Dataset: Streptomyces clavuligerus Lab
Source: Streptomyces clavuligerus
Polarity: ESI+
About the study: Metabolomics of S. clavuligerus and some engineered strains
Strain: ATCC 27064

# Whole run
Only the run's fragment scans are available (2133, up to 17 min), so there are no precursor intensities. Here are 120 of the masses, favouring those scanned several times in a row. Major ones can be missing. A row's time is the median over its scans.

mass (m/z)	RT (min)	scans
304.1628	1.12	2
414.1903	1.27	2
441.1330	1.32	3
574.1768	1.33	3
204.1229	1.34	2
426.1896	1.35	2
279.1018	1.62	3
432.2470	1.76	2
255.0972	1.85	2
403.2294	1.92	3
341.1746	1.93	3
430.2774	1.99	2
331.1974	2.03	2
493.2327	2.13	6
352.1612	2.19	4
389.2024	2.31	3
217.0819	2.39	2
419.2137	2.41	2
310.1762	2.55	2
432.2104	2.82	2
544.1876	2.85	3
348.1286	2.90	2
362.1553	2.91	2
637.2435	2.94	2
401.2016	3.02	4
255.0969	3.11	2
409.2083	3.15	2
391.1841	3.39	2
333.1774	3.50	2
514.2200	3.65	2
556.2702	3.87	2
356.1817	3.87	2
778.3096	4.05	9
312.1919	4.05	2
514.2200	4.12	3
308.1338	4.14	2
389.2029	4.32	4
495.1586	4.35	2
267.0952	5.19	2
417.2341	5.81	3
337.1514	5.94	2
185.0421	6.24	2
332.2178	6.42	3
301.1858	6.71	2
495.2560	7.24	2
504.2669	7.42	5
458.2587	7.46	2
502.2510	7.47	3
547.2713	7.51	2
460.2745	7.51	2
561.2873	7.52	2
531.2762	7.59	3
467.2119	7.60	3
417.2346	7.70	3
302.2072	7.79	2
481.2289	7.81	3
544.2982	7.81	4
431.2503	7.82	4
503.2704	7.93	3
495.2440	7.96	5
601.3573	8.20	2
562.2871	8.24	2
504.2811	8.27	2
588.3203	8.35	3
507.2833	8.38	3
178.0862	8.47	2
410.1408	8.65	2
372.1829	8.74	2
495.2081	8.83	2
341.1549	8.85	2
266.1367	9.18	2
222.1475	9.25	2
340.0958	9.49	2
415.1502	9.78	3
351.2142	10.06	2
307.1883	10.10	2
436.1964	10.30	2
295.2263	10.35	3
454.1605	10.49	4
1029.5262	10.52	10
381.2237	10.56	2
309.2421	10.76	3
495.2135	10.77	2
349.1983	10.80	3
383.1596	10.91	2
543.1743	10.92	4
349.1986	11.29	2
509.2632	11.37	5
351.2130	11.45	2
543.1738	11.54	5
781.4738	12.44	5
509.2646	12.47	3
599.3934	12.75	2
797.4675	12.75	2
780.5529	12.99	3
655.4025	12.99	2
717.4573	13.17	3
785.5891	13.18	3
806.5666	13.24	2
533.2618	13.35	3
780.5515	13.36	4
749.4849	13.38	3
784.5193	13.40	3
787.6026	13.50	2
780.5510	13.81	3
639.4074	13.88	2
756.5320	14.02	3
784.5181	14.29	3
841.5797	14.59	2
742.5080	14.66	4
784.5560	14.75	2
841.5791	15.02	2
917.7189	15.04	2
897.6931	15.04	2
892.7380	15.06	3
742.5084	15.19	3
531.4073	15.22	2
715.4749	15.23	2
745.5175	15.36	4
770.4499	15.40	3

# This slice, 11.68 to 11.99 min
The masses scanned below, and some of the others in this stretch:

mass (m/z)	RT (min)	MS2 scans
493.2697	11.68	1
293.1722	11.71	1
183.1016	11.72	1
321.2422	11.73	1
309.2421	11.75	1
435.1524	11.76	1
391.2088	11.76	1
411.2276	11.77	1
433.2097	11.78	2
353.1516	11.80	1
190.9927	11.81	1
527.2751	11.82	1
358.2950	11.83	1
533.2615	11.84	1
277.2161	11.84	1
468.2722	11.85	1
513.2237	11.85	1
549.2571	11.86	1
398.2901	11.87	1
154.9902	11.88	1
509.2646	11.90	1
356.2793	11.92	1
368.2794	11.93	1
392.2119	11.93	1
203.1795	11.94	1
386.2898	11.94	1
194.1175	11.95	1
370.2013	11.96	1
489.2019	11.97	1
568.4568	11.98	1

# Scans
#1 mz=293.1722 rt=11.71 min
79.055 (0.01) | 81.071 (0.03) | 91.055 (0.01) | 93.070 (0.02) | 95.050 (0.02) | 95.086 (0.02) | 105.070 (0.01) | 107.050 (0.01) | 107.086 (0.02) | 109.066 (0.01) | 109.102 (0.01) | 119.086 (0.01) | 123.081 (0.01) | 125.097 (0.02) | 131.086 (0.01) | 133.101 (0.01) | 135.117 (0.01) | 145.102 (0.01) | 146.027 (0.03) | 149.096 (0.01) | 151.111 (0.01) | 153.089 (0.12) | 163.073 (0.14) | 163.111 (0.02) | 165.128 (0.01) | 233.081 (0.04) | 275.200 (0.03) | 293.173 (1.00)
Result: Ion C15H26NaO4+, likely [M+Na]+ of C15H26O4; structure open.
Assigned peaks: m/z 79.055 C6H7+ | m/z 81.071 C6H9+ | m/z 91.055 C7H7+ | m/z 93.070 C7H9+ | m/z 95.050 C6H7O+ | m/z 95.086 C7H11+ | m/z 105.070 C8H9+ | m/z 107.050 C7H7O+ | m/z 107.086 C8H11+ | m/z 109.066 C7H9O+ | m/z 109.102 C8H13+ | m/z 119.086 C9H11+ | m/z 123.081 C8H11O+ | m/z 125.097 C8H13O+ | m/z 131.086 C10H11+ | m/z 133.101 C10H13+ | m/z 135.117 C10H15+ | m/z 145.102 C11H13+ | m/z 149.096 C10H13O+ | m/z 151.111 C10H15O+ | m/z 153.089 C7H14NaO2+ | m/z 163.073 C8H12NaO2+ | m/z 163.111 C11H15O+ | m/z 165.128 C11H17O+ | m/z 293.173 precursor

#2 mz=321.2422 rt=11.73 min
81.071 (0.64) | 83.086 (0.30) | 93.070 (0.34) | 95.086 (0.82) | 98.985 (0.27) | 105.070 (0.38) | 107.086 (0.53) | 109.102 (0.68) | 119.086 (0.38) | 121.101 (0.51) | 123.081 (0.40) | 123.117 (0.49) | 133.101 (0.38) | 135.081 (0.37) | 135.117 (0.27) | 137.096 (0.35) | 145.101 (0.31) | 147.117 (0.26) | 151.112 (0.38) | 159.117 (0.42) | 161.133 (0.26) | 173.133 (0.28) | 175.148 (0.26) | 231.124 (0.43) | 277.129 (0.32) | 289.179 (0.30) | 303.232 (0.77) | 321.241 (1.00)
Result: C20H32O3, [M+H]+: 6-Oxocativic acid or an isomer (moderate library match). CC1=CC(=O)C2C(C)(C)CCCC2(C)C1CCC(C)CC(=O)O Alternative with the same formula: CC1=C(CCC(C)CC(=O)O)C2(C)CCCC(C)(C)C2C(=O)C1.
Assigned peaks: m/z 81.071 C6H9+ | m/z 83.086 C6H11+ | m/z 93.070 C7H9+ | m/z 95.086 C7H11+ | m/z 105.070 C8H9+ | m/z 107.086 C8H11+ | m/z 109.102 C8H13+ | m/z 119.086 C9H11+ | m/z 121.101 C9H13+ | m/z 123.081 C8H11O+ | m/z 123.117 C9H15+ | m/z 133.101 C10H13+ | m/z 135.081 C9H11O+ | m/z 135.117 C10H15+ | m/z 137.096 C9H13O+ | m/z 145.101 C11H13+ | m/z 147.117 C11H15+ | m/z 151.112 C10H15O+ | m/z 159.117 C12H15+ | m/z 161.133 C12H17+ | m/z 173.133 C13H17+ | m/z 175.148 C13H19+ | m/z 303.232 C20H31O2+ (loss of H2O) | m/z 321.241 precursor

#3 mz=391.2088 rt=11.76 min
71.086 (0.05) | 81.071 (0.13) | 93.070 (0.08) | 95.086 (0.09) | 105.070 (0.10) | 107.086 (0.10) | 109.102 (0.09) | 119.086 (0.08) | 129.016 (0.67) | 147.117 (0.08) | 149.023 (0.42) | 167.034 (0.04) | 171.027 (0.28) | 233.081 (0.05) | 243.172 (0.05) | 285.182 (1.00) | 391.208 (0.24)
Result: Ion C20H32NaO6+, likely [M+Na]+ of C20H32O6; structure open. Class: Prenol lipids.
Assigned peaks: m/z 71.086 C5H11+ | m/z 81.071 C6H9+ | m/z 93.070 C7H9+ | m/z 95.086 C7H11+ | m/z 105.070 C8H9+ | m/z 107.086 C8H11+ | m/z 109.102 C8H13+ | m/z 119.086 C9H11+ | m/z 129.016 C3H6NaO4+ | m/z 147.117 C11H15+ | m/z 149.023 C8H5O3+ | m/z 167.034 C8H7O4+ | m/z 171.027 C5H8NaO5+ | m/z 243.172 C15H24NaO+ | m/z 285.182 C17H26NaO2+ | m/z 391.208 precursor

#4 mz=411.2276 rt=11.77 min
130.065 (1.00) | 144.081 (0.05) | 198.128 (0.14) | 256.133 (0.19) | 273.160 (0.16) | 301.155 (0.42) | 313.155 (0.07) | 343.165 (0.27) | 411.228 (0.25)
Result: Ion C24H31N2O4+, likely [M+H]+ of C24H30N2O4; structure open.
Candidates for C24H30N2O4 [M+H]+, with the chance of each: 47% C=CC(C)(C)C12CC3C(=O)OC(CC(C)C)C(=O)N3C1N(C(C)=O)c1ccccc12 | 53% not listed
Assigned peaks: m/z 130.065 C9H8N+ | m/z 144.081 C10H10N+ | m/z 198.128 C14H16N+ | m/z 256.133 C16H18NO2+ | m/z 273.160 C16H21N2O2+ | m/z 301.155 C17H21N2O3+ | m/z 313.155 C18H21N2O3+ (loss of C6H10O) | m/z 343.165 C19H23N2O4+ (loss of C5H8) | m/z 411.228 precursor

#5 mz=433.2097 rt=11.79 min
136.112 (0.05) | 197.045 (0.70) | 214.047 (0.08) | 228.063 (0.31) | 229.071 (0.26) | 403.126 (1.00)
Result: Elutes with scan 4, and the two masses fit one molecule, C24H30N2O4, as [M+H]+ there and [M+Na]+ here. So this ion is probably C24H30N2NaO4+.
Assigned peaks: m/z 136.112 C9H14N+ | m/z 197.045 C10H8NNaO2+• | m/z 214.047 C10H9NNaO3+ | m/z 228.063 C11H11NNaO3+ | m/z 229.071 C11H12NNaO3+•

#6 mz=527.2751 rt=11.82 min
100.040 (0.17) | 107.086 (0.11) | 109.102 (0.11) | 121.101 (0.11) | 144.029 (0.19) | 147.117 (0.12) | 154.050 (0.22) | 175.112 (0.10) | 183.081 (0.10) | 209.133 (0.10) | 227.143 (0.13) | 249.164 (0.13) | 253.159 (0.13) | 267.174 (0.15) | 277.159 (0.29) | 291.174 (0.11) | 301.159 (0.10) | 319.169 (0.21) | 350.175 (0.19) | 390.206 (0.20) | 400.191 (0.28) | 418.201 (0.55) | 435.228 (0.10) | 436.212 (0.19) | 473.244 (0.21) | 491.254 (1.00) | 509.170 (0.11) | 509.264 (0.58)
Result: Ion C29H39N2O7+, likely [M+H]+ of C29H38N2O7; structure open.
Candidates for C29H38N2O7 [M+H]+, with the chance of each: 18% 10-epi-hydroxymaltophilin, CCC1CC2CC3C4CC=CC(=O)NCCC(O)C5NC(=O)C(=C(O)C=CC4CC(=O)C3C2(O)C1C)C5=O | 82% not listed
Assigned peaks: m/z 100.040 C4H6NO2+ | m/z 107.086 C8H11+ | m/z 109.102 C8H13+ | m/z 121.101 C9H13+ | m/z 144.029 C5H6NO4+ | m/z 147.117 C11H15+ | m/z 154.050 C7H8NO3+ | m/z 175.112 C12H15O+ | m/z 183.081 C13H11O+ | m/z 209.133 C16H17+ | m/z 227.143 C16H19O+ | m/z 249.164 C19H21+ | m/z 253.159 C18H21O+ | m/z 267.174 C19H23O+ | m/z 277.159 C20H21O+ | m/z 301.159 C22H21O+ | m/z 350.175 C22H24NO3+ | m/z 390.206 C25H28NO3+ | m/z 400.191 C26H26NO3+ | m/z 418.201 C26H28NO4+ | m/z 435.228 C26H31N2O4+ (loss of C3H8O3) | m/z 436.212 C26H30NO5+ (loss of C3H9NO2) | m/z 473.244 C29H33N2O4+ (loss of 3 H2O) | m/z 491.254 C29H35N2O5+ (loss of 2 H2O) | m/z 509.264 C29H37N2O6+ (loss of H2O)

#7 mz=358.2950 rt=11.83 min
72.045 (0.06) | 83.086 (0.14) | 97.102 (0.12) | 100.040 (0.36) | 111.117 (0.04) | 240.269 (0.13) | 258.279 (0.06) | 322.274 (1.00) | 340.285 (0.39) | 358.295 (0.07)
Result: Ion formula C20H40NO4+; adduct and structure open. Class: Fatty Acyls.
Assigned peaks: m/z 72.045 C3H6NO+ | m/z 83.086 C6H11+ | m/z 97.102 C7H13+ | m/z 100.040 C4H6NO2+ | m/z 111.117 C8H15+ | m/z 240.269 C16H34N+ | m/z 258.279 C16H36NO+ | m/z 322.274 C20H36NO2+ (loss of 2 H2O) | m/z 340.285 C20H38NO3+ (loss of H2O) | m/z 358.295 precursor

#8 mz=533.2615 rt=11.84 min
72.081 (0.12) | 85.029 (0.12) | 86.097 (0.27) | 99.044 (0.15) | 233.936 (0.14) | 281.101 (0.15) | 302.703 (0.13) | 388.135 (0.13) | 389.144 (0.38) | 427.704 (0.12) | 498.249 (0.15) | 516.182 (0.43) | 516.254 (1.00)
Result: Best ion formula, uncertain: C29H38N2NaO6+. This ion alone may not settle the call.

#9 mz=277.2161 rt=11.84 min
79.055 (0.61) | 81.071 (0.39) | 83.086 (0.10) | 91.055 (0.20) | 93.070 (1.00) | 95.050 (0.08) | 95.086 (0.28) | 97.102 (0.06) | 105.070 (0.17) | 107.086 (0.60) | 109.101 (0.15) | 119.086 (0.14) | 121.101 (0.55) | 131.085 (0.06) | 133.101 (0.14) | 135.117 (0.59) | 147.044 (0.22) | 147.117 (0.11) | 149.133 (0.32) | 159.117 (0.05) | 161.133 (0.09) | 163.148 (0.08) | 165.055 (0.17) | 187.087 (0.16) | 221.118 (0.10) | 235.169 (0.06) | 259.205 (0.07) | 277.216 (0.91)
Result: Ion formula C18H29O2+; adduct and structure open.
Assigned peaks: m/z 79.055 C6H7+ | m/z 81.071 C6H9+ | m/z 83.086 C6H11+ | m/z 91.055 C7H7+ | m/z 93.070 C7H9+ | m/z 95.050 C6H7O+ | m/z 95.086 C7H11+ | m/z 97.102 C7H13+ | m/z 105.070 C8H9+ | m/z 107.086 C8H11+ | m/z 109.101 C8H13+ | m/z 119.086 C9H11+ | m/z 121.101 C9H13+ | m/z 131.085 C10H11+ | m/z 133.101 C10H13+ | m/z 135.117 C10H15+ | m/z 147.117 C11H15+ | m/z 149.133 C11H17+ | m/z 159.117 C12H15+ | m/z 161.133 C12H17+ | m/z 163.148 C12H19+ | m/z 235.169 C15H23O2+ (loss of C3H6) | m/z 277.216 precursor

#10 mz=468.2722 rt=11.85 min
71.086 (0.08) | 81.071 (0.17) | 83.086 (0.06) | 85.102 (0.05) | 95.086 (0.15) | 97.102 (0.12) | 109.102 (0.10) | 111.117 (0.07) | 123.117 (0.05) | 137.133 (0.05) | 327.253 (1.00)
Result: Best ion formula, uncertain: C21H43NO8P+. Class: Glycerophospholipids.
Assigned peaks: m/z 71.086 C5H11+ | m/z 81.071 C6H9+ | m/z 83.086 C6H11+ | m/z 85.102 C6H13+ | m/z 95.086 C7H11+ | m/z 97.102 C7H13+ | m/z 109.102 C8H13+ | m/z 111.117 C8H15+ | m/z 123.117 C9H15+ | m/z 137.133 C10H17+ | m/z 327.253 C19H35O4+

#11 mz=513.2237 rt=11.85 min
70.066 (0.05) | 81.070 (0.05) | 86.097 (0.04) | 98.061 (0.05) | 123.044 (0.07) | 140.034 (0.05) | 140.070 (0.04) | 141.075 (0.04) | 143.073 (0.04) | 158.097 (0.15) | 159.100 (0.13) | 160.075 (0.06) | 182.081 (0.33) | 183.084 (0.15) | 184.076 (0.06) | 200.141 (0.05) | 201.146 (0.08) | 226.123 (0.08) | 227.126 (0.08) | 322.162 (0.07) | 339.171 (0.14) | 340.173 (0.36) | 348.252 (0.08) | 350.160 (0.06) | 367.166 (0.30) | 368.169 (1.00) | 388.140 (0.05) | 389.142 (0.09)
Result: Precursor loses C6H10O4 to 367.166. Fragments with one fitting formula: 158.097 C11H12N+, 123.044 C7H7O2+, 70.066 C4H8N+.

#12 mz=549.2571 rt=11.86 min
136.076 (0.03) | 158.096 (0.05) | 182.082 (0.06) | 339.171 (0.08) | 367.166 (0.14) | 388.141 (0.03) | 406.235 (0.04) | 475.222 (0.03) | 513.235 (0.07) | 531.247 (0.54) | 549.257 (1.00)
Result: Comes out with scan 6, and the two masses fit one molecule, C29H38N2O7, as [M+H]+ there and [M+Na]+ here. So this ion is probably C29H38N2NaO7+.
Assigned peaks: m/z 136.076 C8H10NO+ | m/z 158.096 C11H12N+ | m/z 182.082 C9H12NO3+ | m/z 339.171 C20H23N2O3+ | m/z 367.166 C21H23N2O4+ | m/z 388.141 C20H22NO7+ | m/z 406.235 C24H33NNaO3+ | m/z 475.222 C26H32N2NaO5+ (loss of C3H6O2) | m/z 531.247 C29H36N2NaO6+ (loss of H2O) | m/z 549.257 precursor

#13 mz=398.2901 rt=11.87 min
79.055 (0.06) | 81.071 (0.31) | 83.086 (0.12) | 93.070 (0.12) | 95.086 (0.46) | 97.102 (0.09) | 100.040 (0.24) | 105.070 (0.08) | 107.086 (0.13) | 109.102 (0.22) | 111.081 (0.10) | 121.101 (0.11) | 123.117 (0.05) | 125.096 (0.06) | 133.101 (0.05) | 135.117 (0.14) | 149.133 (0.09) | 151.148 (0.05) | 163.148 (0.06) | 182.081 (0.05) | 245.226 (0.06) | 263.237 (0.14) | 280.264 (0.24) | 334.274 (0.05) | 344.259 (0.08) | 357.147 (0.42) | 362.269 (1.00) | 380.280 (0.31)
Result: Ion C22H40NO5+, likely [M+H]+ of C22H39NO5; structure open. Class: Fatty Acyls.
Assigned peaks: m/z 79.055 C6H7+ | m/z 81.071 C6H9+ | m/z 83.086 C6H11+ | m/z 93.070 C7H9+ | m/z 95.086 C7H11+ | m/z 97.102 C7H13+ | m/z 100.040 C4H6NO2+ | m/z 105.070 C8H9+ | m/z 107.086 C8H11+ | m/z 109.102 C8H13+ | m/z 111.081 C7H11O+ | m/z 121.101 C9H13+ | m/z 123.117 C9H15+ | m/z 125.096 C8H13O+ | m/z 133.101 C10H13+ | m/z 135.117 C10H15+ | m/z 149.133 C11H17+ | m/z 151.148 C11H19+ | m/z 163.148 C12H19+ | m/z 182.081 C9H12NO3+ | m/z 245.226 C18H29+ | m/z 263.237 C18H31O+ | m/z 280.264 C18H34NO+ | m/z 344.259 C22H34NO2+ (loss of 3 H2O) | m/z 362.269 C22H36NO3+ (loss of 2 H2O) | m/z 380.280 C22H38NO4+ (loss of H2O)

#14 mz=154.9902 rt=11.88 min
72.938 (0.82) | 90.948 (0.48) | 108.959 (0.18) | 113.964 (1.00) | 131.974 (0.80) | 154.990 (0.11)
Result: Likely inorganic or metal-containing ion.

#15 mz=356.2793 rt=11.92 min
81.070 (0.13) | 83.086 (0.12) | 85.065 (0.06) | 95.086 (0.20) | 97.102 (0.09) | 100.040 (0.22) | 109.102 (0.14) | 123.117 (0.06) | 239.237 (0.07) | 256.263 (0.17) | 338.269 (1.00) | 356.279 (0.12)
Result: Ion C20H38NO4+, likely [M+H]+ of C20H37NO4; structure open. Class: Fatty Acyls.
Assigned peaks: m/z 81.070 C6H9+ | m/z 83.086 C6H11+ | m/z 85.065 C5H9O+ | m/z 95.086 C7H11+ | m/z 97.102 C7H13+ | m/z 100.040 C4H6NO2+ | m/z 109.102 C8H13+ | m/z 123.117 C9H15+ | m/z 239.237 C16H31O+ | m/z 256.263 C16H34NO+ | m/z 338.269 C20H36NO3+ (loss of H2O) | m/z 356.279 precursor

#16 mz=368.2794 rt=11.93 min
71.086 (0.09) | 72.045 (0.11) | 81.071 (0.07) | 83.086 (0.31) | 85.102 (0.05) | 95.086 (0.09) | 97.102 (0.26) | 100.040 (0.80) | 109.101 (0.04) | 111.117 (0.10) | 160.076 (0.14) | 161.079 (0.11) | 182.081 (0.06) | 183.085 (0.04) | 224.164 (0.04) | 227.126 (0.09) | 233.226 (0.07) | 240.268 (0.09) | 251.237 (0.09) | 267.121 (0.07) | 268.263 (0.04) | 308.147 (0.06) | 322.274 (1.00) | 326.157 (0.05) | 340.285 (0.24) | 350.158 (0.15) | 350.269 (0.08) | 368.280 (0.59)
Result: Ion formula C21H38NO4+; adduct and structure open.
Assigned peaks: m/z 71.086 C5H11+ | m/z 72.045 C3H6NO+ | m/z 81.071 C6H9+ | m/z 83.086 C6H11+ | m/z 85.102 C6H13+ | m/z 95.086 C7H11+ | m/z 97.102 C7H13+ | m/z 100.040 C4H6NO2+ | m/z 109.101 C8H13+ | m/z 111.117 C8H15+ | m/z 160.076 C10H10NO+ | m/z 182.081 C9H12NO3+ | m/z 224.164 C13H22NO2+ | m/z 233.226 C17H29+ | m/z 240.268 C16H34N+ | m/z 251.237 C17H31O+ | m/z 268.263 C17H34NO+ | m/z 322.274 C20H36NO2+ (loss of CH2O2) | m/z 340.285 C20H38NO3+ (loss of CO) | m/z 350.269 C21H36NO3+ (loss of H2O) | m/z 368.280 precursor

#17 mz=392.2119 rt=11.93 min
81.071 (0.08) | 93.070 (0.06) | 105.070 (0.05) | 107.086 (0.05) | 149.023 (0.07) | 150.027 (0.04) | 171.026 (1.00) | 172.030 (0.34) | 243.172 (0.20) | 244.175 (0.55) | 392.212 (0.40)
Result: Fragments with one fitting formula: 107.086 C8H11+, 93.070 C7H9+, 81.071 C6H9+.

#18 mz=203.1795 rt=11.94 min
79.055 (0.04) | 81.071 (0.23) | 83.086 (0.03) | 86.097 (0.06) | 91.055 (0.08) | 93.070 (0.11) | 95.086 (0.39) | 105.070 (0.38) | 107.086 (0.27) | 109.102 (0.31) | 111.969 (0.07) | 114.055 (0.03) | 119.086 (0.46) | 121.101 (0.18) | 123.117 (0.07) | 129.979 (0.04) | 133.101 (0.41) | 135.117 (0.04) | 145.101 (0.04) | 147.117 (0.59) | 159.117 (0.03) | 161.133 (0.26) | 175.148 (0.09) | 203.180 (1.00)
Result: Ion formula C15H23+; adduct and structure open.
Assigned peaks: m/z 79.055 C6H7+ | m/z 81.071 C6H9+ | m/z 83.086 C6H11+ | m/z 91.055 C7H7+ | m/z 93.070 C7H9+ | m/z 95.086 C7H11+ | m/z 105.070 C8H9+ (loss of C7H14) | m/z 107.086 C8H11+ (loss of C7H12) | m/z 109.102 C8H13+ (loss of C7H10) | m/z 119.086 C9H11+ (loss of C6H12) | m/z 121.101 C9H13+ (loss of C6H10) | m/z 123.117 C9H15+ (loss of C6H8) | m/z 133.101 C10H13+ (loss of C5H10) | m/z 135.117 C10H15+ (loss of C5H8) | m/z 145.101 C11H13+ (loss of C4H10) | m/z 147.117 C11H15+ (loss of C4H8) | m/z 159.117 C12H15+ (loss of C3H8) | m/z 161.133 C12H17+ (loss of C3H6) | m/z 175.148 C13H19+ (loss of C2H4) | m/z 203.180 precursor

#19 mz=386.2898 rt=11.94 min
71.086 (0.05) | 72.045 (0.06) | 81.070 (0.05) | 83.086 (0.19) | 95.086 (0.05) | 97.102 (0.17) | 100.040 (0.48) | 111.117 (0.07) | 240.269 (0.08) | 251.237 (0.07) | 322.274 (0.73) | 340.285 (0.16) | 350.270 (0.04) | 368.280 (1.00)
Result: Ion C21H40NO5+, likely [M+H]+ of C21H39NO5; structure open.
Assigned peaks: m/z 71.086 C5H11+ | m/z 72.045 C3H6NO+ | m/z 81.070 C6H9+ | m/z 83.086 C6H11+ | m/z 95.086 C7H11+ | m/z 97.102 C7H13+ | m/z 100.040 C4H6NO2+ | m/z 111.117 C8H15+ | m/z 240.269 C16H34N+ | m/z 251.237 C17H31O+ | m/z 322.274 C20H36NO2+ (loss of CH2O2 + H2O) | m/z 340.285 C20H38NO3+ (loss of CH2O2) | m/z 350.270 C21H36NO3+ (loss of 2 H2O) | m/z 368.280 C21H38NO4+ (loss of H2O)

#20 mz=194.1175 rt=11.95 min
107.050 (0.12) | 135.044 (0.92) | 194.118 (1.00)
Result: Tentatively (4-carboxyphenyl)methyl-trimethylazanium, C[N+](C)(C)Cc1ccc(C(=O)O)cc1 or a related isomer (C11H16NO2, [M]+).
Candidates for C11H16NO2 [M]+, with the chance of each: 34% (4-carboxyphenyl)methyl-trimethylazanium, C[N+](C)(C)Cc1ccc(C(=O)O)cc1 | 6% (3-carboxyphenyl)methyl-trimethylazanium, C[N+](C)(C)Cc1cccc(C(=O)O)c1 | 60% not listed
Assigned peaks: m/z 107.050 C7H7O+ (loss of C4H9NO) | m/z 135.044 C8H7O2+ (loss of C3H9N) | m/z 194.118 precursor

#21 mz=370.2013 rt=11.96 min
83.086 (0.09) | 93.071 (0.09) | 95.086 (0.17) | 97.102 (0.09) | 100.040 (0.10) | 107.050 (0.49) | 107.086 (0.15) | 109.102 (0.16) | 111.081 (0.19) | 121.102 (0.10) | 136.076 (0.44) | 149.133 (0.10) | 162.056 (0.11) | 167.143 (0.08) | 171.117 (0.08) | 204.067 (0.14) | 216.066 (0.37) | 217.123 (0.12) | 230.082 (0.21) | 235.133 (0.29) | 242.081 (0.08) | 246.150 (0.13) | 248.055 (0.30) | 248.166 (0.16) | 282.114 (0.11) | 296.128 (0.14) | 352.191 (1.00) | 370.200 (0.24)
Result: Ion formula C22H28NO4+; adduct and structure open.
Assigned peaks: m/z 83.086 C6H11+ | m/z 93.071 C7H9+ | m/z 95.086 C7H11+ | m/z 97.102 C7H13+ | m/z 100.040 C4H6NO2+ | m/z 107.050 C7H7O+ | m/z 107.086 C8H11+ | m/z 109.102 C8H13+ | m/z 111.081 C7H11O+ | m/z 121.102 C9H13+ | m/z 136.076 C8H10NO+ | m/z 149.133 C11H17+ | m/z 162.056 C9H8NO2+ | m/z 167.143 C11H19O+ | m/z 171.117 C13H15+ | m/z 204.067 C11H10NO3+ | m/z 216.066 C12H10NO3+ | m/z 217.123 C14H17O2+ | m/z 230.082 C13H12NO3+ | m/z 235.133 C14H19O3+ | m/z 242.081 C14H12NO3+ | m/z 246.150 C15H20NO2+ | m/z 248.166 C15H22NO2+ | m/z 282.114 C17H16NO3+ (loss of C5H12O) | m/z 296.128 C18H18NO3+ (loss of C4H10O) | m/z 352.191 C22H26NO3+ (loss of H2O) | m/z 370.200 precursor

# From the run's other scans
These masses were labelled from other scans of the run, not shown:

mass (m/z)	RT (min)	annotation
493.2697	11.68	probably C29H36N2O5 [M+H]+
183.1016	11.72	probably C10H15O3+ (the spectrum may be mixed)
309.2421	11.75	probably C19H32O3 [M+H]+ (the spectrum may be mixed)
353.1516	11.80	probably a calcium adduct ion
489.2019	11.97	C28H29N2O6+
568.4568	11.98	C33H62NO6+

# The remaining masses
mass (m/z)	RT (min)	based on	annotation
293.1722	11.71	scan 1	probably C15H26O4 [M+Na]+
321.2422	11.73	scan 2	tentatively 6-Oxocativic acid or an isomer, C20H32O3 [M+H]+
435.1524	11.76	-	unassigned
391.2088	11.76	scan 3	probably C20H32O6 [M+Na]+
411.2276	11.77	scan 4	probably C24H30N2O4 [M+H]+
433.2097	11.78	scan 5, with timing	probably [M+Na]+ of the molecule that gives 411.2276 (C24H30N2O4)
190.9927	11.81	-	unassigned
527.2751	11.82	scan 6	probably C29H38N2O7 [M+H]+
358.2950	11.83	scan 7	C20H40NO4+
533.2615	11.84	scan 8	tentatively C29H38N2NaO6+
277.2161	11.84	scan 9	C18H29O2+
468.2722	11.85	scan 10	tentatively C21H43NO8P+
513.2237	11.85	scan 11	unassigned
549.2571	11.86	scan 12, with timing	probably [M+Na]+ of the molecule that gives 527.2751 (C29H38N2O7)
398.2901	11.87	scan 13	probably C22H39NO5 [M+H]+
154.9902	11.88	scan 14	probably an inorganic or metal-containing ion
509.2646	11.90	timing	probably [M+H-H2O]+ of the molecule that gives 527.2751 (C29H38N2O7)
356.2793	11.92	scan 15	probably C20H37NO4 [M+H]+
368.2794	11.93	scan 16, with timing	probably [M+H-H2O]+ of the molecule that gives 386.2898 (C21H39NO5)
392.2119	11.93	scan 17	unassigned
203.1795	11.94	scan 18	C15H23+
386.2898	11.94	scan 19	probably C21H39NO5 [M+H]+
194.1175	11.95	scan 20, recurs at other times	tentatively (4-carboxyphenyl)methyl-trimethylazanium or an isomer, C11H16NO2 [M]+, usually a lab contaminant (perhaps background, or a peak's tail)
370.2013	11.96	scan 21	C22H28NO4+

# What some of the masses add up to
- At 11.77 min, 2 masses probably come from one molecule, C24H30N2O4: 411.2276 [M+H]+ and 433.2097 [M+Na]+.
- At 11.82 min, 3 masses probably come from one molecule, C29H38N2O7: 527.2751 [M+H]+, 549.2571 [M+Na]+ and 509.2646 [M+H-H2O]+.
- At 11.94 min, 2 masses probably come from one molecule, C21H39NO5: 386.2898 [M+H]+ and 368.2794 [M+H-H2O]+.